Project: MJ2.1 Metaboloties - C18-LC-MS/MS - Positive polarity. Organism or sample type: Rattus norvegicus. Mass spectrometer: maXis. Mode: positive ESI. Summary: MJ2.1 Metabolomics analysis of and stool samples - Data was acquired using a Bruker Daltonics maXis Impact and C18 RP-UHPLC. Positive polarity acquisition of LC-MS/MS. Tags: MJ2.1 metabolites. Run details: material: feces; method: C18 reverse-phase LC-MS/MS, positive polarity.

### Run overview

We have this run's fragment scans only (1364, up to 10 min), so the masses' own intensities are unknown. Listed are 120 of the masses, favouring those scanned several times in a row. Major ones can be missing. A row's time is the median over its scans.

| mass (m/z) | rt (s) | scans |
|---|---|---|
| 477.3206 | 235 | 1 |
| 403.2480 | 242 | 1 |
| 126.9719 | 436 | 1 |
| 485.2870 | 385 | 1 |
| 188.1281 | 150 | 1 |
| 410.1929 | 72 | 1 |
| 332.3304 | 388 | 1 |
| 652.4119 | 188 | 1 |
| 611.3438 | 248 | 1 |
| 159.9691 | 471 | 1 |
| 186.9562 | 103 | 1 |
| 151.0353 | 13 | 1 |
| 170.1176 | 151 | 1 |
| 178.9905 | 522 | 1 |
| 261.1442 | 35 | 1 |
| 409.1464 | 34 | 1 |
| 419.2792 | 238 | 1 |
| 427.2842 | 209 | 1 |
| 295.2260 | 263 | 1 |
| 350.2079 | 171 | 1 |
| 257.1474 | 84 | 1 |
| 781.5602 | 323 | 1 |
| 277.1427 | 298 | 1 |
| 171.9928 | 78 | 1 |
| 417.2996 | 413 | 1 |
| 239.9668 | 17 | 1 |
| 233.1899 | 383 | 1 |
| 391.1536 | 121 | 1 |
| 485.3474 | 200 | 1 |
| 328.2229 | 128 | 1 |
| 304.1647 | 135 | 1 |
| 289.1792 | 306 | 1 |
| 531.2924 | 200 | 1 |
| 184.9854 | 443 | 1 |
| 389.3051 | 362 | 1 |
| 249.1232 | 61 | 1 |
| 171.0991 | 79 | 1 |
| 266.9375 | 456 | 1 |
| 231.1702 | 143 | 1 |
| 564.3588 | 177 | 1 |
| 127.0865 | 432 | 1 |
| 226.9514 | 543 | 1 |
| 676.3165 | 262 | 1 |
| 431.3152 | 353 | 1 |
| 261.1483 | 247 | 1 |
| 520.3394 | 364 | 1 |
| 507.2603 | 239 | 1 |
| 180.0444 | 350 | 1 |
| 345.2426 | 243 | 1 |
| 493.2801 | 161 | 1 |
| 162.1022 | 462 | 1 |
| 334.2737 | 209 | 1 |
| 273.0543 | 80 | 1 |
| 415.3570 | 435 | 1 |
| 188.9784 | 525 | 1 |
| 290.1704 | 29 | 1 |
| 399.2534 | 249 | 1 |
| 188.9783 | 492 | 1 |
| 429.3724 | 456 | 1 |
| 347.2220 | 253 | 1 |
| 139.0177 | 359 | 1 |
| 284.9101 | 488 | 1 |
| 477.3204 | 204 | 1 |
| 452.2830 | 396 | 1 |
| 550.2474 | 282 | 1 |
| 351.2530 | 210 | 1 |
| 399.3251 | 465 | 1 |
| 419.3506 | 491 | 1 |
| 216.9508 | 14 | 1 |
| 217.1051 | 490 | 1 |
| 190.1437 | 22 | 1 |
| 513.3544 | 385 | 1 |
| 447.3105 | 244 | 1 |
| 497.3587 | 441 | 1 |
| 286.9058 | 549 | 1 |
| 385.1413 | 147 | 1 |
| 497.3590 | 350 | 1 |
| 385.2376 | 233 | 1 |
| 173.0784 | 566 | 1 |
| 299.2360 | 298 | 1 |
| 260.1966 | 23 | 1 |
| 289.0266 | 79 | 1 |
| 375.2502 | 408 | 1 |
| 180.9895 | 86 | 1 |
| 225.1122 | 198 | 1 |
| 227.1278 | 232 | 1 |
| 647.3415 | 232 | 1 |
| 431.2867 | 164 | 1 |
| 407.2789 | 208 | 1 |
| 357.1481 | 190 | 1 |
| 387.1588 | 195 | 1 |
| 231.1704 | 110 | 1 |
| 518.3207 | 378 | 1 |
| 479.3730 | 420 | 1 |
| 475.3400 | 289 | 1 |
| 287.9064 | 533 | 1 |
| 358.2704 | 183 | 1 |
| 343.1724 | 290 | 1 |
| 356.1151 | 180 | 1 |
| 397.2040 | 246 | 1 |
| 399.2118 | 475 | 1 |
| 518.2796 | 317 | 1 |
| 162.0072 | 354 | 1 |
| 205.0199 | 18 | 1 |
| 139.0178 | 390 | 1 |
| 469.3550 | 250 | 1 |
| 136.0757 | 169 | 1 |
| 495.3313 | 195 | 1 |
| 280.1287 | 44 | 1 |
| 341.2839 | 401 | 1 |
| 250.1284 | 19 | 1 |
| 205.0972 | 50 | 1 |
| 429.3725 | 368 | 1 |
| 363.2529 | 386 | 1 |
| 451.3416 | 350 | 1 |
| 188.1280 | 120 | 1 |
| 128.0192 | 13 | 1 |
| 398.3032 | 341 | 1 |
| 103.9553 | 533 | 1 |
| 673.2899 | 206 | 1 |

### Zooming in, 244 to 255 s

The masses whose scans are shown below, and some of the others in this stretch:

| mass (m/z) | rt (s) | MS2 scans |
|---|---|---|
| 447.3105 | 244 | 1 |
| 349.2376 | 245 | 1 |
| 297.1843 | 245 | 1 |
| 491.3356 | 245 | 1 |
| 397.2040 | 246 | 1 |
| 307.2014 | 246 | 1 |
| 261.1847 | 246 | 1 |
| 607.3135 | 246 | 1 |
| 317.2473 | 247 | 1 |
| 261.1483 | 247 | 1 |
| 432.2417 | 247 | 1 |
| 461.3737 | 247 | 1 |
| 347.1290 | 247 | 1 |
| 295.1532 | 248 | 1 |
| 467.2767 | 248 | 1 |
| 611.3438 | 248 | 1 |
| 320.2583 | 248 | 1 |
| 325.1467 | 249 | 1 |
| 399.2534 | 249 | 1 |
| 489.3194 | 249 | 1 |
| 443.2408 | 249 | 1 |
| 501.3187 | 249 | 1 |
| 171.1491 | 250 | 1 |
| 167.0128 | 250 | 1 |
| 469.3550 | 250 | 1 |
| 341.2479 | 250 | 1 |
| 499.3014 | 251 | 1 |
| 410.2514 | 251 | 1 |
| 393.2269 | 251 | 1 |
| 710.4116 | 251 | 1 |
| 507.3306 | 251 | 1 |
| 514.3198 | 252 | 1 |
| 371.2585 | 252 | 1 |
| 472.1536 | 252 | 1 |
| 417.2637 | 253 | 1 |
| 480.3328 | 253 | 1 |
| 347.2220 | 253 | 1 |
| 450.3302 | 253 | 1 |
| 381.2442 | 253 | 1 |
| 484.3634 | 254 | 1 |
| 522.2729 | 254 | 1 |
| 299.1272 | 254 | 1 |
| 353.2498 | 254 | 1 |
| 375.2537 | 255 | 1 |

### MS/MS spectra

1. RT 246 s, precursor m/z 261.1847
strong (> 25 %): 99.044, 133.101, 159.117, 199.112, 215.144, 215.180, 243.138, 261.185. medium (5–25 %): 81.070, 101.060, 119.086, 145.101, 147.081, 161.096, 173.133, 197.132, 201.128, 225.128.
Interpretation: Likely formula C17H24O2 ([M+H]+, ion C17H25O2+). Confidence 0.91.
Peak assignments:
  m/z 81.070 C6H9+
  m/z 99.044 C5H7O2+
  m/z 101.060 C5H9O2+
  m/z 119.086 C9H11+
  m/z 133.101 C10H13+
  m/z 145.101 C11H13+
  m/z 147.081 C10H11O+
  m/z 159.117 C12H15+
  m/z 161.096 C11H13O+
  m/z 173.133 C13H17+
  m/z 197.132 C15H17+
  m/z 199.112 C14H15O+
  m/z 201.128 C14H17O+
  m/z 215.144 C15H19O+
  m/z 215.180 C16H23+
  m/z 261.185 C17H25O2+ (precursor)

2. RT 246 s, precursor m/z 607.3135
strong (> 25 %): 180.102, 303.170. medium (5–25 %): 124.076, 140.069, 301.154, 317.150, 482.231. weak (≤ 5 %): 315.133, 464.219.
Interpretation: Likely formula C33H42N4O7 ([M+H]+, ion C33H43N4O7+). Confidence 0.89. Class: Tetrapyrroles and derivatives.
Peak assignments:
  m/z 124.076 C7H10NO+
  m/z 180.102 C10H14NO2+
  m/z 301.154 C17H21N2O3+
  m/z 303.170 C17H23N2O3+
  m/z 315.133 C17H19N2O4+
  m/z 317.150 C17H21N2O4+
  m/z 464.219 C26H30N3O5+

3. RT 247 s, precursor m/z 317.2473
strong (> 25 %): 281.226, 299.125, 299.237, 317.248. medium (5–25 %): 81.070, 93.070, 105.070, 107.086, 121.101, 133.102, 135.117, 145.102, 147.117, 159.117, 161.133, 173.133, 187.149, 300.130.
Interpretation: Composition C21H33O2+; not identified further. Confidence 1.00. Class: Steroids and steroid derivatives.
Peak assignments:
  m/z 81.070 C6H9+
  m/z 93.070 C7H9+
  m/z 105.070 C8H9+
  m/z 107.086 C8H11+
  m/z 121.101 C9H13+
  m/z 133.102 C10H13+
  m/z 135.117 C10H15+
  m/z 145.102 C11H13+
  m/z 147.117 C11H15+
  m/z 159.117 C12H15+
  m/z 161.133 C12H17+
  m/z 173.133 C13H17+
  m/z 187.149 C14H19+
  m/z 281.226 C21H29+
  m/z 299.237 C21H31O+
  m/z 317.248 C21H33O2+ (precursor)

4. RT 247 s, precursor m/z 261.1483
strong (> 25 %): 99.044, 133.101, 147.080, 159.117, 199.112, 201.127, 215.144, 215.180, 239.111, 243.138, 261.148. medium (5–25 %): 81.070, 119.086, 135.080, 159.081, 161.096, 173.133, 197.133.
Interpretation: Composition C16H21O3+; not identified further. Confidence 0.99.
Peak assignments:
  m/z 81.070 C6H9+
  m/z 99.044 C5H7O2+
  m/z 119.086 C9H11+
  m/z 133.101 C10H13+
  m/z 135.080 C9H11O+
  m/z 147.080 C10H11O+
  m/z 159.081 C11H11O+
  m/z 159.117 C12H15+
  m/z 161.096 C11H13O+
  m/z 173.133 C13H17+
  m/z 197.133 C15H17+
  m/z 199.112 C14H15O+
  m/z 201.127 C14H17O+
  m/z 215.144 C15H19O+
  m/z 243.138 C16H19O2+
  m/z 261.148 C16H21O3+ (precursor)

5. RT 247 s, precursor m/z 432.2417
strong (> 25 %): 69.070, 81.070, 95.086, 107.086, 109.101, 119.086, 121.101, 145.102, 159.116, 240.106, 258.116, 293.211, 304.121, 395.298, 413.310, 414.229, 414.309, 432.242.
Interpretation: Tentative composition C21H38NO6S+. Confidence 0.50.
Peak assignments:
  m/z 69.070 C5H9+
  m/z 81.070 C6H9+
  m/z 95.086 C7H11+
  m/z 107.086 C8H11+
  m/z 109.101 C8H13+
  m/z 119.086 C9H11+
  m/z 121.101 C9H13+
  m/z 145.102 C11H13+
  m/z 159.116 C12H15+
  m/z 240.106 C12H18NO2S+
  m/z 258.116 C12H20NO3S+
  m/z 293.211 C18H29O3+
  m/z 304.121 C13H22NO5S+
  m/z 414.229 C21H36NO5S+
  m/z 432.242 C21H38NO6S+ (precursor)

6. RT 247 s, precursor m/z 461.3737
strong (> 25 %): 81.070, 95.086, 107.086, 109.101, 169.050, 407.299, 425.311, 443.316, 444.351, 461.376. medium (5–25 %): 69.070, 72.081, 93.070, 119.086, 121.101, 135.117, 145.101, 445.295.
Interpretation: By mass alone: 145.101 C11H13+, 135.117 C10H15+, 121.101 C9H13+, 119.086 C9H11+, 109.101 C8H13+, 107.086 C8H11+, 95.086 C7H11+, 93.070 C7H9+, 81.070 C6H9+, 72.081 C4H10N+, 69.070 C5H9+. No formula scored well. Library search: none.

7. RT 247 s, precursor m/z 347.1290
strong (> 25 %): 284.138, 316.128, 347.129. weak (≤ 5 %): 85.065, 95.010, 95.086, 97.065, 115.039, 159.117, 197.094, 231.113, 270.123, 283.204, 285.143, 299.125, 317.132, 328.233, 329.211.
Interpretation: By mass alone: 115.039 C5H7O3+, 95.086 C7H11+, 85.065 C5H9O+. No formula scored well. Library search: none.

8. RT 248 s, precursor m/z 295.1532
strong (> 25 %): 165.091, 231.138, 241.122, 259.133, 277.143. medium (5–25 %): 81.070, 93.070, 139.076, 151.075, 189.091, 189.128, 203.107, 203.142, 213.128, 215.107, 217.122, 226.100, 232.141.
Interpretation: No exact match. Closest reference: Scalesin, C=C1C(=O)OC2C1CCC(=C)C1CCC(O)(CO)C12 ([M+H]+ 265.1434), shifted by +30.0106 (+CH2O). Likely C16H22O5, observed as [M+H]+. The scaffold is a hypothesis.
Peak assignments:
  m/z 81.070 C6H9+
  m/z 151.075 C9H11O2+
  m/z 189.091 C12H13O2+
  m/z 189.128 C13H17O+
  m/z 203.107 C13H15O2+
  m/z 203.142 C14H19O+
  m/z 213.128 C15H17O+
  m/z 215.107 C14H15O2+
  m/z 217.122 C14H17O2+
  m/z 231.138 C15H19O2+
  m/z 241.122 C16H17O2+
  m/z 259.133 C16H19O3+
  m/z 277.143 C16H21O4+

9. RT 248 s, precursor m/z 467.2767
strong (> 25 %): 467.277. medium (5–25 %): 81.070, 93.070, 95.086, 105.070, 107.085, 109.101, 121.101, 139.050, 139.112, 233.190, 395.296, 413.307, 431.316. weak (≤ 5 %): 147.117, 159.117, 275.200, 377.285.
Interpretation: By mass alone: 159.117 C12H15+, 147.117 C11H15+, 139.112 C9H15O+, 139.050 C6H7N2O2+, 121.101 C9H13+, 109.101 C8H13+, 107.085 C8H11+, 105.070 C8H9+, 95.086 C7H11+, 93.070 C7H9+, 81.070 C6H9+. Ranked ion formulas (unconfirmed): C29H39O5+ 0.12. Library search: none.

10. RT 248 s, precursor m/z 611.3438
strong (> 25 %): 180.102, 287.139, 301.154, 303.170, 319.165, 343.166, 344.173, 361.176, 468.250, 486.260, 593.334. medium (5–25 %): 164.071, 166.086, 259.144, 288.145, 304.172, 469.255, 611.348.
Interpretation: Likely formula C33H46N4O7 ([M+H]+, ion C33H47N4O7+). Confidence 0.88.
Peak assignments:
  m/z 164.071 C9H10NO2+
  m/z 166.086 C9H12NO2+
  m/z 180.102 C10H14NO2+
  m/z 259.144 C15H19N2O2+
  m/z 287.139 C16H19N2O3+
  m/z 301.154 C17H21N2O3+
  m/z 303.170 C17H23N2O3+
  m/z 319.165 C17H23N2O4+
  m/z 343.166 C19H23N2O4+
  m/z 344.173 C19H24N2O4+•
  m/z 361.176 C19H25N2O5+
  m/z 468.250 C26H34N3O5+
  m/z 486.260 C26H36N3O6+
  m/z 593.334 C33H45N4O6+
  m/z 611.348 C33H47N4O7+ (precursor)

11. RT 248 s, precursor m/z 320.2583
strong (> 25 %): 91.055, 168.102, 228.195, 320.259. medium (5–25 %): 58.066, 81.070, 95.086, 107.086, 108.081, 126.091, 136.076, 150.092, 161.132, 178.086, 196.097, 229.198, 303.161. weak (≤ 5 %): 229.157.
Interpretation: Likely formula C20H34NO2 ([M]+, ion C20H34NO2+). Confidence 0.96.
Peak assignments:
  m/z 58.066 C3H8N+
  m/z 81.070 C6H9+
  m/z 91.055 C7H7+
  m/z 95.086 C7H11+
  m/z 107.086 C8H11+
  m/z 108.081 C7H10N+
  m/z 126.091 C7H12NO+
  m/z 136.076 C8H10NO+
  m/z 150.092 C9H12NO+
  m/z 161.132 C12H17+
  m/z 168.102 C9H14NO2+
  m/z 178.086 C10H12NO2+
  m/z 228.195 C13H26NO2+
  m/z 320.259 C20H34NO2+ (precursor)
Ranked candidates for C20H34NO2 [M]+:
  C[N+](C)(CCCCCCCCCCC(=O)O)Cc1ccccc1 (in silico): 24%
  not listed: 76%

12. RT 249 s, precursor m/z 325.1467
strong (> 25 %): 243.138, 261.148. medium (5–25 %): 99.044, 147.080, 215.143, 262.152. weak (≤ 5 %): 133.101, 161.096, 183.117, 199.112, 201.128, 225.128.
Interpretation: By mass alone: 99.044 C5H7O2+. Ranked ion formulas (unconfirmed): C17H25O4S+ 0.22. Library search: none.

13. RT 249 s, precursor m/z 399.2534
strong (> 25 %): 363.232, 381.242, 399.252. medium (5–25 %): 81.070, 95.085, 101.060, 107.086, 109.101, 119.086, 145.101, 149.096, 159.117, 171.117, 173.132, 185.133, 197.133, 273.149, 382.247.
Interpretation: Composition C25H35O4+; not identified further. Confidence 0.99.
Peak assignments:
  m/z 81.070 C6H9+
  m/z 95.085 C7H11+
  m/z 101.060 C5H9O2+
  m/z 107.086 C8H11+
  m/z 109.101 C8H13+
  m/z 119.086 C9H11+
  m/z 145.101 C11H13+
  m/z 149.096 C10H13O+
  m/z 159.117 C12H15+
  m/z 171.117 C13H15+
  m/z 173.132 C13H17+
  m/z 185.133 C14H17+
  m/z 197.133 C15H17+
  m/z 273.149 C17H21O3+
  m/z 363.232 C25H31O2+
  m/z 381.242 C25H33O3+
  m/z 399.252 C25H35O4+ (precursor)

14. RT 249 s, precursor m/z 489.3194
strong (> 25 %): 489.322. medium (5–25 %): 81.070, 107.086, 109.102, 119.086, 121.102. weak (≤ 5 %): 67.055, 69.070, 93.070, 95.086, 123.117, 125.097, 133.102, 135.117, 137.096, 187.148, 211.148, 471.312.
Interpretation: Likely formula C27H46O6 ([M+Na]+, ion C27H46NaO6+). Confidence 0.74.
Peak assignments:
  m/z 67.055 C5H7+
  m/z 69.070 C5H9+
  m/z 81.070 C6H9+
  m/z 93.070 C7H9+
  m/z 95.086 C7H11+
  m/z 107.086 C8H11+
  m/z 109.102 C8H13+
  m/z 119.086 C9H11+
  m/z 121.102 C9H13+
  m/z 123.117 C9H15+
  m/z 125.097 C8H13O+
  m/z 133.102 C10H13+
  m/z 135.117 C10H15+
  m/z 137.096 C9H13O+
  m/z 187.148 C14H19+
  m/z 211.148 C16H19+
  m/z 489.322 C27H46NaO6+ (precursor)

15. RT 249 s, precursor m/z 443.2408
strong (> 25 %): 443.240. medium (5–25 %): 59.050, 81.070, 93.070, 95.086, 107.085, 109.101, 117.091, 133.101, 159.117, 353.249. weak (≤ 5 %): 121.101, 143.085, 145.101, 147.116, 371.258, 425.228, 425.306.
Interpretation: Likely formula C24H36O6 ([M+Na]+, ion C24H36NaO6+). Confidence 0.95.
Peak assignments:
  m/z 59.050 C3H7O+
  m/z 81.070 C6H9+
  m/z 93.070 C7H9+
  m/z 95.086 C7H11+
  m/z 107.085 C8H11+
  m/z 109.101 C8H13+
  m/z 117.091 C6H13O2+
  m/z 121.101 C9H13+
  m/z 133.101 C10H13+
  m/z 143.085 C11H11+
  m/z 145.101 C11H13+
  m/z 147.116 C11H15+
  m/z 159.117 C12H15+
  m/z 425.228 C24H34NaO5+
  m/z 443.240 C24H36NaO6+ (precursor)

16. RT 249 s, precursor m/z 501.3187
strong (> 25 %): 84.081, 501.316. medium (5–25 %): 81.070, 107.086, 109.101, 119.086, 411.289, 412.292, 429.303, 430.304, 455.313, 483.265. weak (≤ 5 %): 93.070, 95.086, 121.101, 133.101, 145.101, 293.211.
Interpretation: Precursor loses CH2O2 to 455.313. By mass alone: 145.101 C11H13+, 133.101 C10H13+, 121.101 C9H13+, 119.086 C9H11+, 109.101 C8H13+, 107.086 C8H11+, 95.086 C7H11+, 93.070 C7H9+, 84.081 C5H10N+, 81.070 C6H9+. Possible markers: 84.081 (lysine or pipecolate immonium). No formula scored well. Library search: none.

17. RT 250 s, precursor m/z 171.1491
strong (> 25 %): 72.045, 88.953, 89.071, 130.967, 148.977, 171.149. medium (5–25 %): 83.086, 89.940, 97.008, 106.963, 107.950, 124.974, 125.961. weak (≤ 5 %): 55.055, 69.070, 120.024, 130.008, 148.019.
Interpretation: Composition C9H19N2O+; not identified further.

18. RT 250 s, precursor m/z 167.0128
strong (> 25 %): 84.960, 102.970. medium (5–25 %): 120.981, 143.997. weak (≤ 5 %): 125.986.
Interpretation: Reads as inorganic or metal-containing ion. Confidence 0.80.

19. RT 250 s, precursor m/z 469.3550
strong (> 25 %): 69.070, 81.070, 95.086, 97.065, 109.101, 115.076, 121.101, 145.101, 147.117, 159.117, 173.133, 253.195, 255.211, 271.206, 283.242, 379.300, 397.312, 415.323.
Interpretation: Likely formula C27H48O6 ([M+H]+, ion C27H49O6+). Confidence 0.96.
Peak assignments:
  m/z 69.070 C5H9+
  m/z 81.070 C6H9+
  m/z 95.086 C7H11+
  m/z 97.065 C6H9O+
  m/z 109.101 C8H13+
  m/z 115.076 C6H11O2+
  m/z 121.101 C9H13+
  m/z 145.101 C11H13+
  m/z 147.117 C11H15+
  m/z 159.117 C12H15+
  m/z 173.133 C13H17+
  m/z 253.195 C19H25+
  m/z 255.211 C19H27+
  m/z 379.300 C27H39O+
  m/z 397.312 C27H41O2+

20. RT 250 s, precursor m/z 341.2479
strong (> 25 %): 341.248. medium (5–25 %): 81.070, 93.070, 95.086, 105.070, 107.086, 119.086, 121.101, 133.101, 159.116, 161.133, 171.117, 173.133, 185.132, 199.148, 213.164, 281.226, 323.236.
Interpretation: Composition C23H33O2+; not identified further. Confidence 1.00. Class: Steroids and steroid derivatives.
Peak assignments:
  m/z 81.070 C6H9+
  m/z 93.070 C7H9+
  m/z 95.086 C7H11+
  m/z 105.070 C8H9+
  m/z 107.086 C8H11+
  m/z 119.086 C9H11+
  m/z 121.101 C9H13+
  m/z 133.101 C10H13+
  m/z 159.116 C12H15+
  m/z 161.133 C12H17+
  m/z 171.117 C13H15+
  m/z 173.133 C13H17+
  m/z 185.132 C14H17+
  m/z 199.148 C15H19+
  m/z 213.164 C16H21+
  m/z 281.226 C21H29+
  m/z 323.236 C23H31O+
  m/z 341.248 C23H33O2+ (precursor)

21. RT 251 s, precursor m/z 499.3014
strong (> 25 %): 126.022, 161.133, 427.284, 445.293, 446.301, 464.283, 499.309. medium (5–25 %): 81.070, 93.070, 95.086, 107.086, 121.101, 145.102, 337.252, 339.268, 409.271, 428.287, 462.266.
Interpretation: By mass alone: 161.133 C12H17+, 145.102 C11H13+, 121.101 C9H13+, 107.086 C8H11+, 95.086 C7H11+, 93.070 C7H9+, 81.070 C6H9+. No formula scored well. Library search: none.

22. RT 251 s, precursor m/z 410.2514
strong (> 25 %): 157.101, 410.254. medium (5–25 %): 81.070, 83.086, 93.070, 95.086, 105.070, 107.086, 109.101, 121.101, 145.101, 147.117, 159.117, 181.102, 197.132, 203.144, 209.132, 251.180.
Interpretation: Composition C22H36NO6+; not identified further. A better scan would help confirm this. Confidence 0.90.
Peak assignments:
  m/z 81.070 C6H9+
  m/z 83.086 C6H11+
  m/z 93.070 C7H9+
  m/z 95.086 C7H11+
  m/z 105.070 C8H9+
  m/z 107.086 C8H11+
  m/z 109.101 C8H13+
  m/z 121.101 C9H13+
  m/z 145.101 C11H13+
  m/z 147.117 C11H15+
  m/z 157.101 C12H13+
  m/z 159.117 C12H15+
  m/z 181.102 C14H13+
  m/z 197.132 C15H17+
  m/z 203.144 C14H19O+
  m/z 209.132 C16H17+
  m/z 251.180 C19H23+
  m/z 410.254 C22H36NO6+ (precursor)

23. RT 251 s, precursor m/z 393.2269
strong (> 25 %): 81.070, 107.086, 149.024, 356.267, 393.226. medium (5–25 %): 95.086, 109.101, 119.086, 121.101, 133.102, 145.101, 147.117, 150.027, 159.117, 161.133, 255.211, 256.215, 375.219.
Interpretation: Tentative composition C22H33O6+. Confidence 0.81.
Peak assignments:
  m/z 81.070 C6H9+
  m/z 95.086 C7H11+
  m/z 107.086 C8H11+
  m/z 109.101 C8H13+
  m/z 119.086 C9H11+
  m/z 121.101 C9H13+
  m/z 133.102 C10H13+
  m/z 145.101 C11H13+
  m/z 147.117 C11H15+
  m/z 149.024 C8H5O3+
  m/z 159.117 C12H15+
  m/z 161.133 C12H17+
  m/z 255.211 C19H27+
  m/z 393.226 C22H33O6+ (precursor)

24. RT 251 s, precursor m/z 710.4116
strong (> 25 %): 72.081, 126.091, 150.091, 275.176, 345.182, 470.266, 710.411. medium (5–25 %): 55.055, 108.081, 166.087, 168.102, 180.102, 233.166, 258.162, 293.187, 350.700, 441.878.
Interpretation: By mass alone: 126.091 C7H12NO+, 108.081 C7H10N+, 72.081 C4H10N+, 55.055 C4H7+. No formula scored well. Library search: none.

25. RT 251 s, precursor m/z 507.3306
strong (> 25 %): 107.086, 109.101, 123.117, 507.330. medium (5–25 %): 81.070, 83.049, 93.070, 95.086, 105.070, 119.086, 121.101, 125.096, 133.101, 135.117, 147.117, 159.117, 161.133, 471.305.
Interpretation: Tentative composition C27H48NaO7+. Another ion of the same compound would help confirm this. Confidence 0.55.
Peak assignments:
  m/z 81.070 C6H9+
  m/z 83.049 C5H7O+
  m/z 93.070 C7H9+
  m/z 95.086 C7H11+
  m/z 105.070 C8H9+
  m/z 107.086 C8H11+
  m/z 109.101 C8H13+
  m/z 119.086 C9H11+
  m/z 121.101 C9H13+
  m/z 123.117 C9H15+
  m/z 125.096 C8H13O+
  m/z 133.101 C10H13+
  m/z 135.117 C10H15+
  m/z 147.117 C11H15+
  m/z 159.117 C12H15+
  m/z 161.133 C12H17+
  m/z 507.330 C27H48NaO7+ (precursor)

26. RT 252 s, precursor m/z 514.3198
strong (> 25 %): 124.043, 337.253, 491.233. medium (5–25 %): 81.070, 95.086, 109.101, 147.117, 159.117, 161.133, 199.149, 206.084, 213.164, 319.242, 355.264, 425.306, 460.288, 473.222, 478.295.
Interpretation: Tentatively CC(CCC(=O)NCCS(C)(=O)=O)C1CCC2C3C(O)CC4CC(O)CCC4(C)C3CC(O)C12C or a related isomer (C27H47NO6S, [M+H]+). Confidence 0.51. Class: Steroids and steroid derivatives. A better scan would help confirm this.
Peak assignments:
  m/z 81.070 C6H9+
  m/z 95.086 C7H11+
  m/z 109.101 C8H13+
  m/z 124.043 C3H10NO2S+
  m/z 147.117 C11H15+
  m/z 159.117 C12H15+
  m/z 161.133 C12H17+
  m/z 199.149 C15H19+
  m/z 206.084 C8H16NO3S+
  m/z 213.164 C16H21+
  m/z 319.242 C24H31+
  m/z 337.253 C24H33O+
  m/z 355.264 C24H35O2+
  m/z 460.288 C27H42NO3S+
Ranked candidates for C27H47NO6S [M+H]+:
  CC(CCC(=O)NCCS(C)(=O)=O)C1CCC2C3C(O)CC4CC(O)CCC4(C)C3CC(O)C12C: 21%
  CC(CCC(=O)NCCS(C)(=O)=O)C1CCC2C3C(O)C(O)C4CC(O)CCC4(C)C3CCC12C (in silico): 5%
  not listed: 74%

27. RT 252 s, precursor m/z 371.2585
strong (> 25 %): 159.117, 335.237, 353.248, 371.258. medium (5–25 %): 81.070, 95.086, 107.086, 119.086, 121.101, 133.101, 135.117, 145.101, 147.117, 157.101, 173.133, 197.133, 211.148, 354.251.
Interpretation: Composition C24H35O3+; not identified further. Confidence 1.00. Class: Steroids and steroid derivatives.
Peak assignments:
  m/z 81.070 C6H9+
  m/z 95.086 C7H11+
  m/z 107.086 C8H11+
  m/z 119.086 C9H11+
  m/z 121.101 C9H13+
  m/z 133.101 C10H13+
  m/z 135.117 C10H15+
  m/z 145.101 C11H13+
  m/z 147.117 C11H15+
  m/z 157.101 C12H13+
  m/z 159.117 C12H15+
  m/z 173.133 C13H17+
  m/z 197.133 C15H17+
  m/z 211.148 C16H19+
  m/z 335.237 C24H31O+
  m/z 353.248 C24H33O2+
  m/z 371.258 C24H35O3+ (precursor)

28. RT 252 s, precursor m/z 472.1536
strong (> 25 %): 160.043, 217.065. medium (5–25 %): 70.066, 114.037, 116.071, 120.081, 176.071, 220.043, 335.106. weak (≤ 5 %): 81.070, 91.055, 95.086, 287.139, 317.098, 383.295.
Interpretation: Tentative composition C23H26N3O6S+. Confidence 0.66.
Peak assignments:
  m/z 70.066 C4H8N+
  m/z 81.070 C6H9+
  m/z 91.055 C7H7+
  m/z 114.037 C5H8NS+
  m/z 116.071 C5H10NO2+
  m/z 120.081 C8H10N+
  m/z 160.043 C6H10NO2S+
  m/z 176.071 C10H10NO2+
  m/z 220.043 C11H10NO2S+
  m/z 287.139 C16H19N2O3+
  m/z 335.106 C16H19N2O4S+

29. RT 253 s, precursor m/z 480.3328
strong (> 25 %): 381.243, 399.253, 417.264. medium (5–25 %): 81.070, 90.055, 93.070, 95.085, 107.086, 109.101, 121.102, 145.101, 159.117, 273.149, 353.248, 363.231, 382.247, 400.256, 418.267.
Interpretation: Likely formula C27H42O6 ([M+NH4]+, ion C27H46NO6+). Confidence 0.83.
Peak assignments:
  m/z 81.070 C6H9+
  m/z 93.070 C7H9+
  m/z 95.085 C7H11+
  m/z 107.086 C8H11+
  m/z 109.101 C8H13+
  m/z 121.102 C9H13+
  m/z 145.101 C11H13+
  m/z 159.117 C12H15+
  m/z 353.248 C24H33O2+
  m/z 363.231 C25H31O2+
  m/z 381.243 C25H33O3+
  m/z 399.253 C25H35O4+
  m/z 417.264 C25H37O5+

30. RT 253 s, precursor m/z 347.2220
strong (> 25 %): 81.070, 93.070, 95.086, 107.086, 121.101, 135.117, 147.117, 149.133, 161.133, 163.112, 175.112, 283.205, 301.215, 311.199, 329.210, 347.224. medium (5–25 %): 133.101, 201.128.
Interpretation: Likely formula C21H30O4 ([M+H]+, ion C21H31O4+). Confidence 0.87.
Peak assignments:
  m/z 81.070 C6H9+
  m/z 93.070 C7H9+
  m/z 95.086 C7H11+
  m/z 107.086 C8H11+
  m/z 121.101 C9H13+
  m/z 133.101 C10H13+
  m/z 135.117 C10H15+
  m/z 147.117 C11H15+
  m/z 149.133 C11H17+
  m/z 161.133 C12H17+
  m/z 163.112 C11H15O+
  m/z 175.112 C12H15O+
  m/z 201.128 C14H17O+
  m/z 283.205 C20H27O+
  m/z 311.199 C21H27O2+
  m/z 329.210 C21H29O3+
  m/z 347.224 C21H31O4+ (precursor)

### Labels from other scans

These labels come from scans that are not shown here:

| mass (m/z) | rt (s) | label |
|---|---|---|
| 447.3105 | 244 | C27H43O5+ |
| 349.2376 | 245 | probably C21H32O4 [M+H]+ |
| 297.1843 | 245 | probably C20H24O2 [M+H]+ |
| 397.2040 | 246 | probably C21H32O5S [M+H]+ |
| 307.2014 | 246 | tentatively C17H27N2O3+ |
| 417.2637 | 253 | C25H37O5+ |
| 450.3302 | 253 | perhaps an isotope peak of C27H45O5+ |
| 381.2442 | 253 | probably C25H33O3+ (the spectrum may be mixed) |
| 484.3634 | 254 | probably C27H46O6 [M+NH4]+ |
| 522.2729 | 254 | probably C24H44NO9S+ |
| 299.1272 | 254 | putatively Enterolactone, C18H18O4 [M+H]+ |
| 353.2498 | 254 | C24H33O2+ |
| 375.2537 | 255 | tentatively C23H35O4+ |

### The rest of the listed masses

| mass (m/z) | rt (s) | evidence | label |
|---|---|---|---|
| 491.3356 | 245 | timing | probably [M+Na]+ of the molecule that gives 469.3550 (C27H48O6) |
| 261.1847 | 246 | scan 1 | probably C17H24O2 [M+H]+ |
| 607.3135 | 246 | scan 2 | probably C33H42N4O7 [M+H]+ |
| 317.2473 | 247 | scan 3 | C21H33O2+ |
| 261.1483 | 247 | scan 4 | C16H21O3+ |
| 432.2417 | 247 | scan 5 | tentatively C21H38NO6S+ |
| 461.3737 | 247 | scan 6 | not assigned |
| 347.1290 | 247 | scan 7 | not assigned |
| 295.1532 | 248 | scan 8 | probably C16H22O5 [M+H]+ |
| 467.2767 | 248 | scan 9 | not assigned |
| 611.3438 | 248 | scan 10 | probably C33H46N4O7 [M+H]+ |
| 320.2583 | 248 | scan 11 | probably C20H34NO2 [M]+ |
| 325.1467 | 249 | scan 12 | not assigned |
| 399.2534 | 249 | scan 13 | C25H35O4+ |
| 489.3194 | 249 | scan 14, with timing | probably [M+Na]+ of the molecule that gives 484.3634 (C27H46O6) |
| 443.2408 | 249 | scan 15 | probably C24H36O6 [M+Na]+ |
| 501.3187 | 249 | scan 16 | not assigned |
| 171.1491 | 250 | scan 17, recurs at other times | probably C9H19N2O+ (perhaps background, or a peak's tail) |
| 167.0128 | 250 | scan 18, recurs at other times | probably an inorganic or metal-containing ion (perhaps background, or a peak's tail) |
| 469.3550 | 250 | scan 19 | probably C27H48O6 [M+H]+ |
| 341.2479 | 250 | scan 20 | C23H33O2+ |
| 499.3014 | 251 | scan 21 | not assigned |
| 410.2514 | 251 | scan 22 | probably C22H36NO6+ |
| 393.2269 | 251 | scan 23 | tentatively C22H33O6+ |
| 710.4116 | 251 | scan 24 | not assigned |
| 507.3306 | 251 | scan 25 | tentatively C27H48NaO7+ |
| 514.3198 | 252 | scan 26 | tentatively CC(CCC(=O)NCCS(C)(=O)=O)C1CCC2C3C(O)CC4CC(O)CCC4(C)C3CC(O)C12C or an isomer, C27H47NO6S [M+H]+ |
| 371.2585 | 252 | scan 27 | C24H35O3+ |
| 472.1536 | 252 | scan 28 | tentatively C23H26N3O6S+ |
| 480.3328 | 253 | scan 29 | probably C27H42O6 [M+NH4]+ |
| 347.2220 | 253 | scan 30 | probably C21H30O4 [M+H]+ |

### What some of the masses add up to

- At 250 s, 2 masses probably come from one molecule, C27H48O6: 469.3550 [M+H]+ and 491.3356 [M+Na]+.
- At 254 s, 2 masses probably come from one molecule, C27H46O6: 484.3634 [M+NH4]+ and 489.3194 [M+Na]+.